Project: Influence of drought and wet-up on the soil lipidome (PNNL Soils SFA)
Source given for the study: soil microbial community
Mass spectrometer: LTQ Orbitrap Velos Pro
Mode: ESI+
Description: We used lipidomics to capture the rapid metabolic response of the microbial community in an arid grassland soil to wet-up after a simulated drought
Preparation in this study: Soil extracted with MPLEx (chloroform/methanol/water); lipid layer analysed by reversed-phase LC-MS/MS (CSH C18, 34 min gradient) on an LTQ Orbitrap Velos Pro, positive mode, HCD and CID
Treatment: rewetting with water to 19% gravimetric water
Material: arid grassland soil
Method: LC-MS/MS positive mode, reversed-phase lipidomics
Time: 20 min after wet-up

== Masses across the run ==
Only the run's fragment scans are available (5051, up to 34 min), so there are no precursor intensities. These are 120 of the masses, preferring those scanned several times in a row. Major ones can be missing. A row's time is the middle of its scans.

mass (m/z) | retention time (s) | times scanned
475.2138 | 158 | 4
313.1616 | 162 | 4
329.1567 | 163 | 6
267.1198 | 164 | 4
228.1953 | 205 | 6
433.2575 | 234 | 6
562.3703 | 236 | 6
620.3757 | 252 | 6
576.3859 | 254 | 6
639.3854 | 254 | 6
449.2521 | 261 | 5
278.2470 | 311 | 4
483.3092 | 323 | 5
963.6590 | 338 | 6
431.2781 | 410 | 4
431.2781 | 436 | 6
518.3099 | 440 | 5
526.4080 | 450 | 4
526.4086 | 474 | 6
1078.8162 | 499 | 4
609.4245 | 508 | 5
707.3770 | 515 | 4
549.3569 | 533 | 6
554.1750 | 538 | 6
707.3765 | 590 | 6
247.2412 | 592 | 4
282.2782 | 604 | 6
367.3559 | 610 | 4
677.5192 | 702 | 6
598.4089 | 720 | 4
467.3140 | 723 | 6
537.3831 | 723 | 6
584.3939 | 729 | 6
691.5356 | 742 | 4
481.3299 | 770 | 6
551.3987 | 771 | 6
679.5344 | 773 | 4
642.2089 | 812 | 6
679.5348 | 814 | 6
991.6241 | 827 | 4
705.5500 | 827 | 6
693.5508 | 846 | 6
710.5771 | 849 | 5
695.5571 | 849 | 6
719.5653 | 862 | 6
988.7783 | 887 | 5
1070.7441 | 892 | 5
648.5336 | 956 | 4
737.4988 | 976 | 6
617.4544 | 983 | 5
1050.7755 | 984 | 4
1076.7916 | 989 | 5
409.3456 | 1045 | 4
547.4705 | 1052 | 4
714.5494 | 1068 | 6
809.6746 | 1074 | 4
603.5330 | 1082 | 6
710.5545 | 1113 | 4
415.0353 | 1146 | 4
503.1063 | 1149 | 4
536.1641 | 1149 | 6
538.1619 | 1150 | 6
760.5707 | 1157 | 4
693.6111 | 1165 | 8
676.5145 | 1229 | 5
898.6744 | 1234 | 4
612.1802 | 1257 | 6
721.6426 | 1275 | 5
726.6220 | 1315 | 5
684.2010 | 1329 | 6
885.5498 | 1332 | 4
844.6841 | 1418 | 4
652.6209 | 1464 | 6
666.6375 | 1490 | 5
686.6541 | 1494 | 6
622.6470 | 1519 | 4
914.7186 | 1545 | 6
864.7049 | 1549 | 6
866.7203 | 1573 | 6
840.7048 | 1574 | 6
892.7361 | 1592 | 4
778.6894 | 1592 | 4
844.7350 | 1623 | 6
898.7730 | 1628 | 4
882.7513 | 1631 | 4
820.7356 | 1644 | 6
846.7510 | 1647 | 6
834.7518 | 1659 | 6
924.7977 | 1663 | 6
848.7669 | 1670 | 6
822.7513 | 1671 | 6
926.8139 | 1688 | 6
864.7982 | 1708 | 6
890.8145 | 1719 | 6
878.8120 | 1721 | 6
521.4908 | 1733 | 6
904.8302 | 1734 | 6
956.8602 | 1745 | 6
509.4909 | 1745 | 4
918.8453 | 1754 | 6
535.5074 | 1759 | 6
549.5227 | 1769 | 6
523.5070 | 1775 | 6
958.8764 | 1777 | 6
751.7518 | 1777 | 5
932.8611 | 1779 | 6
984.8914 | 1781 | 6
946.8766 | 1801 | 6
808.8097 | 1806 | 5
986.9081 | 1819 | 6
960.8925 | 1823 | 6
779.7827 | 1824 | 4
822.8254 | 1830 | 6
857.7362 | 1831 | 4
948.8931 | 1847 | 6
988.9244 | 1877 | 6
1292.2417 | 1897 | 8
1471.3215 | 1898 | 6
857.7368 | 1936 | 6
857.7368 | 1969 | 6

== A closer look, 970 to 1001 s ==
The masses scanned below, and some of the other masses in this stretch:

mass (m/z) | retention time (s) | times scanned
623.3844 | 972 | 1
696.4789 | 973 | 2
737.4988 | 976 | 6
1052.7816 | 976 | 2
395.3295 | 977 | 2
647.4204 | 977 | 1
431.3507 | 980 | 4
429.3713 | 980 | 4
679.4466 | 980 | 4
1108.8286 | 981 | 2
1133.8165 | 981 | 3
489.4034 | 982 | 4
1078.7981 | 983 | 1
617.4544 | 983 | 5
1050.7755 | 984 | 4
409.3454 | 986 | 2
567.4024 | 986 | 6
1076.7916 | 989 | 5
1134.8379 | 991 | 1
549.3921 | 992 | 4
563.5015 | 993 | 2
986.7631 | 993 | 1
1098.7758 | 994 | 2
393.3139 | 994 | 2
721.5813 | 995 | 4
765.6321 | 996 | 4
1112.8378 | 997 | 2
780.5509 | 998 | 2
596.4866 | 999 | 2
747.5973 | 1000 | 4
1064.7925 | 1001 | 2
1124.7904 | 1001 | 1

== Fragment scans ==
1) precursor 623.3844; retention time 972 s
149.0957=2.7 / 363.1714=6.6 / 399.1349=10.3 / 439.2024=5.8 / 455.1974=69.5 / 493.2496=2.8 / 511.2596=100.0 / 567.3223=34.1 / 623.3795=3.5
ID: Neutral losses: C4H8 to 567.3223. Tentative formulas, best first: C38H56O5P+, score 0.29.

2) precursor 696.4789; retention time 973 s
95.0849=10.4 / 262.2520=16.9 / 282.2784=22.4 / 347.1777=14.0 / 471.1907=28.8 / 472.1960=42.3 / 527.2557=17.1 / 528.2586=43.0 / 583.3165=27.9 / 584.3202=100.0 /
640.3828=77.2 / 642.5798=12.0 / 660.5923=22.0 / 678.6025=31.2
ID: By mass alone: 95.0849 C7H11+.

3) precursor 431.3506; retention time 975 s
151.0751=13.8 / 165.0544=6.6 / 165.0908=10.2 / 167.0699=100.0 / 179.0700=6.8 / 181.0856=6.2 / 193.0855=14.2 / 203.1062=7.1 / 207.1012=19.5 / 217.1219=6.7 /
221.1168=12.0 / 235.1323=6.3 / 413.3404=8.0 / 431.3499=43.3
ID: Ion formula C28H47O3+; adduct and structure open. Confidence 0.99.
Peak formulas, by exact mass:
151.0751 = C9H11O2+
165.0544 = C9H9O3+
165.0908 = C10H13O2+
167.0699 = C9H11O3+
179.0700 = C10H11O3+
181.0856 = C10H13O3+
193.0855 = C11H13O3+
203.1062 = C13H15O2+
207.1012 = C12H15O3+
217.1219 = C14H17O2+
221.1168 = C13H17O3+
235.1323 = C14H19O3+ (loss of C14H28)
413.3404 = C28H45O2+ (loss of H2O)
431.3499 = C28H47O3+ precursor

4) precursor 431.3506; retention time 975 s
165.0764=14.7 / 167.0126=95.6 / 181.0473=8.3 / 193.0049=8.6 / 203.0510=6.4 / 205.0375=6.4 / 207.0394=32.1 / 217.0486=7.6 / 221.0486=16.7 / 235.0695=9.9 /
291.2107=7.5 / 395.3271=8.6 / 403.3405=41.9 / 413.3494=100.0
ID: Ion formula C28H47O3+; adduct and structure open. This scan alone may not settle the call. Some main peaks are unassigned, so the spectrum may be mixed.

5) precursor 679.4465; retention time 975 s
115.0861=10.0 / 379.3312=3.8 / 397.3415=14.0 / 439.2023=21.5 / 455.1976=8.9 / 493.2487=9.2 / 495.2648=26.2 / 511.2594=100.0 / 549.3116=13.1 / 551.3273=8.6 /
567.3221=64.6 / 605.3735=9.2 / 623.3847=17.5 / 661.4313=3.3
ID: Best ion formula, uncertain: C42H64O5P+. Confidence 0.53.
Ranked candidates for C42H63O5P [M+H]+:
CC(C)(C)c1ccc(OP(=O)(Oc2ccc(C(C)(C)C)cc2C(C)(C)C)Oc2ccc(C(C)(C)CO)cc2C(C)(C)C)c(C(C)(C)C)c1 (in silico) (0.14)
none of these (0.86)
Peak formulas, by exact mass:
439.2023 = C26H32O4P+
455.1976 = C26H32O5P+
493.2487 = C30H38O4P+ (loss of C12H26O)
495.2648 = C30H40O4P+ (loss of C12H24O)
511.2594 = C30H40O5P+ (loss of C12H24)
549.3116 = C34H46O4P+ (loss of C8H18O)
551.3273 = C34H48O4P+ (loss of C8H16O)
567.3221 = C34H48O5P+ (loss of C8H16)
605.3735 = C38H54O4P+ (loss of C4H10O)
623.3847 = C38H56O5P+ (loss of C4H8)

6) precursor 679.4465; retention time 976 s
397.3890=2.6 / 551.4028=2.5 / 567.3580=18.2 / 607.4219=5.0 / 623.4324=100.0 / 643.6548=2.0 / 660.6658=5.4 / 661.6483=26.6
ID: Best ion formula, uncertain: C42H64O5P+. This scan alone may not settle the call. Some main peaks are unassigned, so the spectrum may be mixed.

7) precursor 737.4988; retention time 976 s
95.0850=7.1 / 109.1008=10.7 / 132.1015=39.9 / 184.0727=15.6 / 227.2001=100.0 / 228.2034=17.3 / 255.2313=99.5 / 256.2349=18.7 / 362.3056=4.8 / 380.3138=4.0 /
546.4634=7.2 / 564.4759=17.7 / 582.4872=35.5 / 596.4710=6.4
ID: By mass alone: 132.1015 C6H14NO2+, 109.1008 C8H13+, 95.0850 C7H11+.

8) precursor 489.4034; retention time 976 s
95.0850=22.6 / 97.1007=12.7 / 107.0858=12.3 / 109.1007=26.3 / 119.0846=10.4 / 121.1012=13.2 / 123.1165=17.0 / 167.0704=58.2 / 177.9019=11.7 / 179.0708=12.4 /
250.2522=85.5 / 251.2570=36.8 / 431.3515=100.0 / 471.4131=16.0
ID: Best ion formula, uncertain: C30H53N2O3+. This scan alone may not settle the call. Confidence 0.78.
Peak formulas, by exact mass:
95.0850 = C7H11+
97.1007 = C7H13+
107.0858 = C8H11+
109.1007 = C8H13+
119.0846 = C9H11+
121.1012 = C9H13+
123.1165 = C9H15+
167.0704 = C9H11O3+
250.2522 = C17H32N+
431.3515 = C28H47O3+ (loss of C2H6N2)

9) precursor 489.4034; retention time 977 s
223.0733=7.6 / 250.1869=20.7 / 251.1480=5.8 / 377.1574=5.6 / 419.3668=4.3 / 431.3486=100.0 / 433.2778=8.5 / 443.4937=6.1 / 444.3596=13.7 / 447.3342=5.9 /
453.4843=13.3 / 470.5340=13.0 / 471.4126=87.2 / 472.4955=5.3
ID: Best ion formula, uncertain: C30H53N2O3+. This scan alone may not settle the call.

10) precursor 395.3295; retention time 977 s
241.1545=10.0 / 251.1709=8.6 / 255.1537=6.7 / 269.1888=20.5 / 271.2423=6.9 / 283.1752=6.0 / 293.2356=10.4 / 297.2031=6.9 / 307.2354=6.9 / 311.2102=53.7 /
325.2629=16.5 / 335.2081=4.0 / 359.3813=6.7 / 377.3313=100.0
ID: Ion formula C28H43O+; adduct and structure open. This scan alone may not settle the call. Some main peaks are unassigned, so the spectrum may be mixed.

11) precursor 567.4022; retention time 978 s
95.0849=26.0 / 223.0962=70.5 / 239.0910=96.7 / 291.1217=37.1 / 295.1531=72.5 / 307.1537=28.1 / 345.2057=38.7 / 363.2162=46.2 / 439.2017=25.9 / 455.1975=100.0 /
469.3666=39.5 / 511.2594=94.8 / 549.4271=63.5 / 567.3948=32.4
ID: Likely formula C36H54O5 ([M+H]+, ion C36H55O5+). Confidence 0.82.
Peak formulas, by exact mass:
95.0849 = C7H11+
223.0962 = C12H15O4+
239.0910 = C12H15O5+
291.1217 = C16H19O5+
295.1531 = C16H23O5+
307.1537 = C17H23O5+
345.2057 = C21H29O4+
363.2162 = C21H31O5+
469.3666 = C31H49O3+ (loss of C5H6O2)

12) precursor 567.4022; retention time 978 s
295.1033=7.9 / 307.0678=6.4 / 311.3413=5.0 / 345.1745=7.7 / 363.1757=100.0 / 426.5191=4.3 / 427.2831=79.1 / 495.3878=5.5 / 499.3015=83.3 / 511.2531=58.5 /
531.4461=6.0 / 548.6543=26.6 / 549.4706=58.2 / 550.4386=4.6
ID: Best ion formula, uncertain: C36H55O5+. This scan alone may not settle the call. Some main peaks are unassigned, so the spectrum may be mixed.

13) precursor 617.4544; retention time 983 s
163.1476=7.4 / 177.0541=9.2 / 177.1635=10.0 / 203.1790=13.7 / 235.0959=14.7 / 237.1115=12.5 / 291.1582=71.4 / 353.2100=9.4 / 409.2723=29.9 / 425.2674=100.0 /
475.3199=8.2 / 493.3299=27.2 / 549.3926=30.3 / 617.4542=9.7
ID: Neutral losses: C5H8 to 549.3926. Tentative formulas, best first: C41H61O4+, score 0.89. The first would be C41H60O4 as [M+H]+. Assuming C41H61O4+: assigned product ions: 549.3926 C36H53O4+, 493.3299 C32H45O4+, 475.3199 C32H43O3+, 425.2674 C27H37O4+, 409.2723 C27H37O3+, 353.2100 C23H29O3+, 291.1582 C17H23O4+, 237.1115 C13H17O4+, 235.0959 C13H15O4+, 203.1790 C15H23+, 177.1635 C13H21+, 177.0541 C10H9O3+, 163.1476 C12H19+.

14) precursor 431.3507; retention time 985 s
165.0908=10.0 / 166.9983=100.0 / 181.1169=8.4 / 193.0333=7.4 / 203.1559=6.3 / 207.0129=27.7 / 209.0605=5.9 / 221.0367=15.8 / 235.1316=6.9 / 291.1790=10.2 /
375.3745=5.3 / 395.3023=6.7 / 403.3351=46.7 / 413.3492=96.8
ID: Ion formula C28H47O3+; adduct and structure open. This scan alone may not settle the call. Some main peaks are unassigned, so the spectrum may be mixed.

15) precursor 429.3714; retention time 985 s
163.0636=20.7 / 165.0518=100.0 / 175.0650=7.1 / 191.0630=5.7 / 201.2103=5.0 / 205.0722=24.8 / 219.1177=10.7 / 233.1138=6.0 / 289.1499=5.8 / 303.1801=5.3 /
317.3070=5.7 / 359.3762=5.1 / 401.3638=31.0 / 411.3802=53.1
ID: Ion formula C29H49O2+; adduct and structure open. This scan alone may not settle the call. Some main peaks are unassigned, so the spectrum may be mixed.

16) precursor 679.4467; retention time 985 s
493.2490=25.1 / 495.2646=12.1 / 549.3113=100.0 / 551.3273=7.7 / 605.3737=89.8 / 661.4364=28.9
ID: Neutral losses: H2O to 661.4364. Tentative formulas, best first: C42H64O5P+, score 0.45; C32H63N4O11+, score 0.13.

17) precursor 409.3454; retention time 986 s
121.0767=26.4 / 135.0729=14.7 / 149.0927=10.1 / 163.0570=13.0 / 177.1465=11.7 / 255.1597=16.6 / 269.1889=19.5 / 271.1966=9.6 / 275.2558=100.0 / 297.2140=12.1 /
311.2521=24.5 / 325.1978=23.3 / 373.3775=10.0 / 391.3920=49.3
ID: Ion formula C29H45O+; adduct and structure open. This scan alone may not settle the call. Some main peaks are unassigned, so the spectrum may be mixed.

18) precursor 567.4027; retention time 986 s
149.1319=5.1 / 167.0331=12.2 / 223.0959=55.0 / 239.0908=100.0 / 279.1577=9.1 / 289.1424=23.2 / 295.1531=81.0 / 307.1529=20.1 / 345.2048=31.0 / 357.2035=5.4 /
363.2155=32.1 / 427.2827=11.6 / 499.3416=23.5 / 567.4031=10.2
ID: Tentatively Furoadhyperforin B, CCC(C)C(=O)C12C(=O)C3=C(OC(C(C)(C)O)C3)C(CC=C(C)C)(CC(CC=C(C)C)C1(C)CCC=C(C)C)C2=O or a related isomer (C36H54O5, [M+H]+). Confidence 0.52. Likely class: Prenol lipids.
Peak formulas, by exact mass:
149.1319 = C11H17+
167.0331 = C8H7O4+
223.0959 = C12H15O4+
239.0908 = C12H15O5+
279.1577 = C16H23O4+
289.1424 = C17H21O4+
295.1531 = C16H23O5+
307.1529 = C17H23O5+
345.2048 = C21H29O4+
357.2035 = C22H29O4+
363.2155 = C21H31O5+
427.2827 = C27H39O4+ (loss of C9H16O)
499.3416 = C31H47O5+ (loss of C5H8)
567.4031 = C36H55O5+ precursor

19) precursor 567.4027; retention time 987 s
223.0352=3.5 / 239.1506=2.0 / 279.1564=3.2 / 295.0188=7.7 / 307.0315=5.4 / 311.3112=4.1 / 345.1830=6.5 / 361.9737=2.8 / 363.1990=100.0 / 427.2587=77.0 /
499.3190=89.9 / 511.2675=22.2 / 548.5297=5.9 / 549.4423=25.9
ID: Ion formula C36H55O5+; adduct and structure open. This scan alone may not settle the call. Some main peaks are unassigned, so the spectrum may be mixed.

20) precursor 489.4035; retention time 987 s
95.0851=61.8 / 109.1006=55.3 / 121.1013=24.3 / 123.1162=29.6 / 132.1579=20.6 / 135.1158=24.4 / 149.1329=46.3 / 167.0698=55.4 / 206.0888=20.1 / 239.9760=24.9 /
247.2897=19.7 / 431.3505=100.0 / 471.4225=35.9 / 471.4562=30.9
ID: Best ion formula, uncertain: C30H53N2O3+. Confidence 0.81.
Peak formulas, by exact mass:
95.0851 = C7H11+
109.1006 = C8H13+
121.1013 = C9H13+
123.1162 = C9H15+
135.1158 = C10H15+
149.1329 = C11H17+
167.0698 = C9H11O3+
431.3505 = C28H47O3+ (loss of C2H6N2)

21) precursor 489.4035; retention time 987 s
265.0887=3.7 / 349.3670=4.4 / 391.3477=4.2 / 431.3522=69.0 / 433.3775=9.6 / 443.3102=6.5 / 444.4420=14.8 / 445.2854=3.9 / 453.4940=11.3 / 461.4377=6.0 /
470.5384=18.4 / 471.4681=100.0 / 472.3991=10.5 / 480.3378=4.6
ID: Best ion formula, uncertain: C30H53N2O3+. This scan alone may not settle the call.

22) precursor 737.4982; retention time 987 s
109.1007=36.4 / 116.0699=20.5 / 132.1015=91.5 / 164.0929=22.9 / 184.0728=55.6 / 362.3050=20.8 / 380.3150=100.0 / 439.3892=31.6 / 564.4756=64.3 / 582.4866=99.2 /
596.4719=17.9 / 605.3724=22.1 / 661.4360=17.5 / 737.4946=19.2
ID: By mass alone: 132.1015 C6H14NO2+, 116.0699 C5H10NO2+, 109.1007 C8H13+.

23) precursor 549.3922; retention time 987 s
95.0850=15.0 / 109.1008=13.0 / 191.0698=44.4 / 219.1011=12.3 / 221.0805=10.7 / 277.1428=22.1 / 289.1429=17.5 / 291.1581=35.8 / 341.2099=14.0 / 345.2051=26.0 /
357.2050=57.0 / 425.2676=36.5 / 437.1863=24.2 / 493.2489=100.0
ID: Best ion formula, uncertain: C36H53O4+. Confidence 0.56.
Peak formulas, by exact mass:
95.0850 = C7H11+
109.1008 = C8H13+
191.0698 = C11H11O3+
219.1011 = C13H15O3+
221.0805 = C12H13O4+
277.1428 = C16H21O4+
289.1429 = C17H21O4+
291.1581 = C17H23O4+
341.2099 = C22H29O3+
345.2051 = C21H29O4+
357.2050 = C22H29O4+ (loss of C14H24)
425.2676 = C27H37O4+ (loss of C9H16)

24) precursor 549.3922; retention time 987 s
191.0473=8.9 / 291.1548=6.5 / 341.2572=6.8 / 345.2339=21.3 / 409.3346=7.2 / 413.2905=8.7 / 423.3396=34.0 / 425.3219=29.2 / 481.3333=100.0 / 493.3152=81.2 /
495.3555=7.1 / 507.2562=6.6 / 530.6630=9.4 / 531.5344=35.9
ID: Best ion formula, uncertain: C36H53O4+. This scan alone may not settle the call. Some main peaks are unassigned, so the spectrum may be mixed.

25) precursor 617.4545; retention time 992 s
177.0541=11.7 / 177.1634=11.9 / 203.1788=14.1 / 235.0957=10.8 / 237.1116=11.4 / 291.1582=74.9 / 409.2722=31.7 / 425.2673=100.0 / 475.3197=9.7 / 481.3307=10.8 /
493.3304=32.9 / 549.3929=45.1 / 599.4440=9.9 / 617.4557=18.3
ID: Neutral losses: C5H8 to 549.3929. Tentative formulas, best first: C41H61O4+, score 0.89. The first would be C41H60O4 as [M+H]+. Assuming C41H61O4+: fragment formulas: 599.4440 C41H59O3+, 549.3929 C36H53O4+, 493.3304 C32H45O4+, 481.3307 C31H45O4+, 475.3197 C32H43O3+, 425.2673 C27H37O4+, 409.2722 C27H37O3+, 291.1582 C17H23O4+, 237.1116 C13H17O4+, 235.0957 C13H15O4+, 203.1788 C15H23+, 177.1634 C13H21+, 177.0541 C10H9O3+.

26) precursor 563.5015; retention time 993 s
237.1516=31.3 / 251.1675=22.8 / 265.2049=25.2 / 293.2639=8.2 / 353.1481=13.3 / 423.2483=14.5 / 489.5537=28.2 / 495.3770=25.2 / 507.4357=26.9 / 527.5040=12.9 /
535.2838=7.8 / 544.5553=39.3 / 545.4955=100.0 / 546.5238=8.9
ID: Best ion formula, uncertain: C36H67O4+.

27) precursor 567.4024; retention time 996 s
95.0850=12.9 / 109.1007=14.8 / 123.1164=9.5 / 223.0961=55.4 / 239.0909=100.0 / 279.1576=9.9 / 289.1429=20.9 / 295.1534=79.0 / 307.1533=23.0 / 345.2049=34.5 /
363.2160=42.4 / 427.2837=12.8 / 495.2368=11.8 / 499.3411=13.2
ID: Tentatively Furoadhyperforin B, CCC(C)C(=O)C12C(=O)C3=C(OC(C(C)(C)O)C3)C(CC=C(C)C)(CC(CC=C(C)C)C1(C)CCC=C(C)C)C2=O or a related isomer (C36H54O5, [M+H]+). Confidence 0.52. Likely class: Prenol lipids.
Peak formulas, by exact mass:
95.0850 = C7H11+
109.1007 = C8H13+
123.1164 = C9H15+
223.0961 = C12H15O4+
239.0909 = C12H15O5+
279.1576 = C16H23O4+
289.1429 = C17H21O4+
295.1534 = C16H23O5+
307.1533 = C17H23O5+
345.2049 = C21H29O4+
363.2160 = C21H31O5+
427.2837 = C27H39O4+ (loss of C9H16O)
499.3411 = C31H47O5+ (loss of C5H8)

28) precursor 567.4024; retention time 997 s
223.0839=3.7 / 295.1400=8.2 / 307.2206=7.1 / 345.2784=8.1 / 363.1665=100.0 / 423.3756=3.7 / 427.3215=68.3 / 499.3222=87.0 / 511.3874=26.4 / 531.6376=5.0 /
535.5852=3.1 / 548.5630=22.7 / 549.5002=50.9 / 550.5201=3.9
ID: Ion formula C36H55O5+; adduct and structure open. This scan alone may not settle the call. Some main peaks are unassigned, so the spectrum may be mixed.

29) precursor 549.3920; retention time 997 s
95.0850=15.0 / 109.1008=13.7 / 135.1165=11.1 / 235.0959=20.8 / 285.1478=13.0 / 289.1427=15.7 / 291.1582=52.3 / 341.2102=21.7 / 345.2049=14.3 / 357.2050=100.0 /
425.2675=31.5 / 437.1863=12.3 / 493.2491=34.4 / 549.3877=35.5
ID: Best ion formula, uncertain: C36H53O4+. Confidence 0.56.
Peak formulas, by exact mass:
95.0850 = C7H11+
109.1008 = C8H13+
135.1165 = C10H15+
235.0959 = C13H15O4+
285.1478 = C18H21O3+
289.1427 = C17H21O4+
291.1582 = C17H23O4+
341.2102 = C22H29O3+
345.2049 = C21H29O4+
357.2050 = C22H29O4+ (loss of C14H24)
425.2675 = C27H37O4+ (loss of C9H16)
549.3877 = C36H53O4+ precursor

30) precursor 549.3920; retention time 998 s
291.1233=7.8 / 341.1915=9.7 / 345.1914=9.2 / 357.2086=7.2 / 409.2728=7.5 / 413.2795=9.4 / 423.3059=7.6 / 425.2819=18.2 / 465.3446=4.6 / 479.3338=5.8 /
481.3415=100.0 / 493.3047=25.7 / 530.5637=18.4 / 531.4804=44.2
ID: Best ion formula, uncertain: C36H53O4+. This scan alone may not settle the call. Some main peaks are unassigned, so the spectrum may be mixed.

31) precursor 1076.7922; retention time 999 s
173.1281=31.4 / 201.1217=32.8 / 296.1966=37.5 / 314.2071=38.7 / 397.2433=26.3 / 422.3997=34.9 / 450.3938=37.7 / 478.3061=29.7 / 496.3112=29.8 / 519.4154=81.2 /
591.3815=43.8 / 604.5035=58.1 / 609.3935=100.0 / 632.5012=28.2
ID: By mass alone: 173.1281 C8H17N2O2+.

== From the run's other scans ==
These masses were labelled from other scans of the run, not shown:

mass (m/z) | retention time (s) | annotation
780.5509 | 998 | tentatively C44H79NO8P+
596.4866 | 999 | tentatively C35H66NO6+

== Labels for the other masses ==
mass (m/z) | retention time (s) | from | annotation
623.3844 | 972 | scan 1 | unlabelled
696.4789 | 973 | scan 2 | unlabelled
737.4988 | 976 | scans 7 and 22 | unlabelled
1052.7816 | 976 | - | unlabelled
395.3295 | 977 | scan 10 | probably C28H43O+ (the spectrum may be mixed)
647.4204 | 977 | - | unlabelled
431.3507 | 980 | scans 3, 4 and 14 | C28H47O3+
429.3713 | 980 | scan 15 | probably C29H49O2+ (the spectrum may be mixed)
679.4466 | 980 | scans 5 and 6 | tentatively C42H64O5P+
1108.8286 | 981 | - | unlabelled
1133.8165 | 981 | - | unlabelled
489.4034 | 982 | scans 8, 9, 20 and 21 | tentatively C30H53N2O3+
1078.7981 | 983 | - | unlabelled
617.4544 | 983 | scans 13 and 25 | unlabelled
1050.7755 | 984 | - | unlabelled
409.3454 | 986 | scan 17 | probably C29H45O+ (the spectrum may be mixed)
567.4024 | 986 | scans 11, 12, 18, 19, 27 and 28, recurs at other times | tentatively Furoadhyperforin B or an isomer, C36H54O5 [M+H]+ (perhaps background, or a peak's tail)
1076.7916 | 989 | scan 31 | unlabelled
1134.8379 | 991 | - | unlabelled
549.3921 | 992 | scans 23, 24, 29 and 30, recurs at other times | tentatively C36H53O4+ (perhaps background, or a peak's tail)
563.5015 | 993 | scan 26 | tentatively C36H67O4+
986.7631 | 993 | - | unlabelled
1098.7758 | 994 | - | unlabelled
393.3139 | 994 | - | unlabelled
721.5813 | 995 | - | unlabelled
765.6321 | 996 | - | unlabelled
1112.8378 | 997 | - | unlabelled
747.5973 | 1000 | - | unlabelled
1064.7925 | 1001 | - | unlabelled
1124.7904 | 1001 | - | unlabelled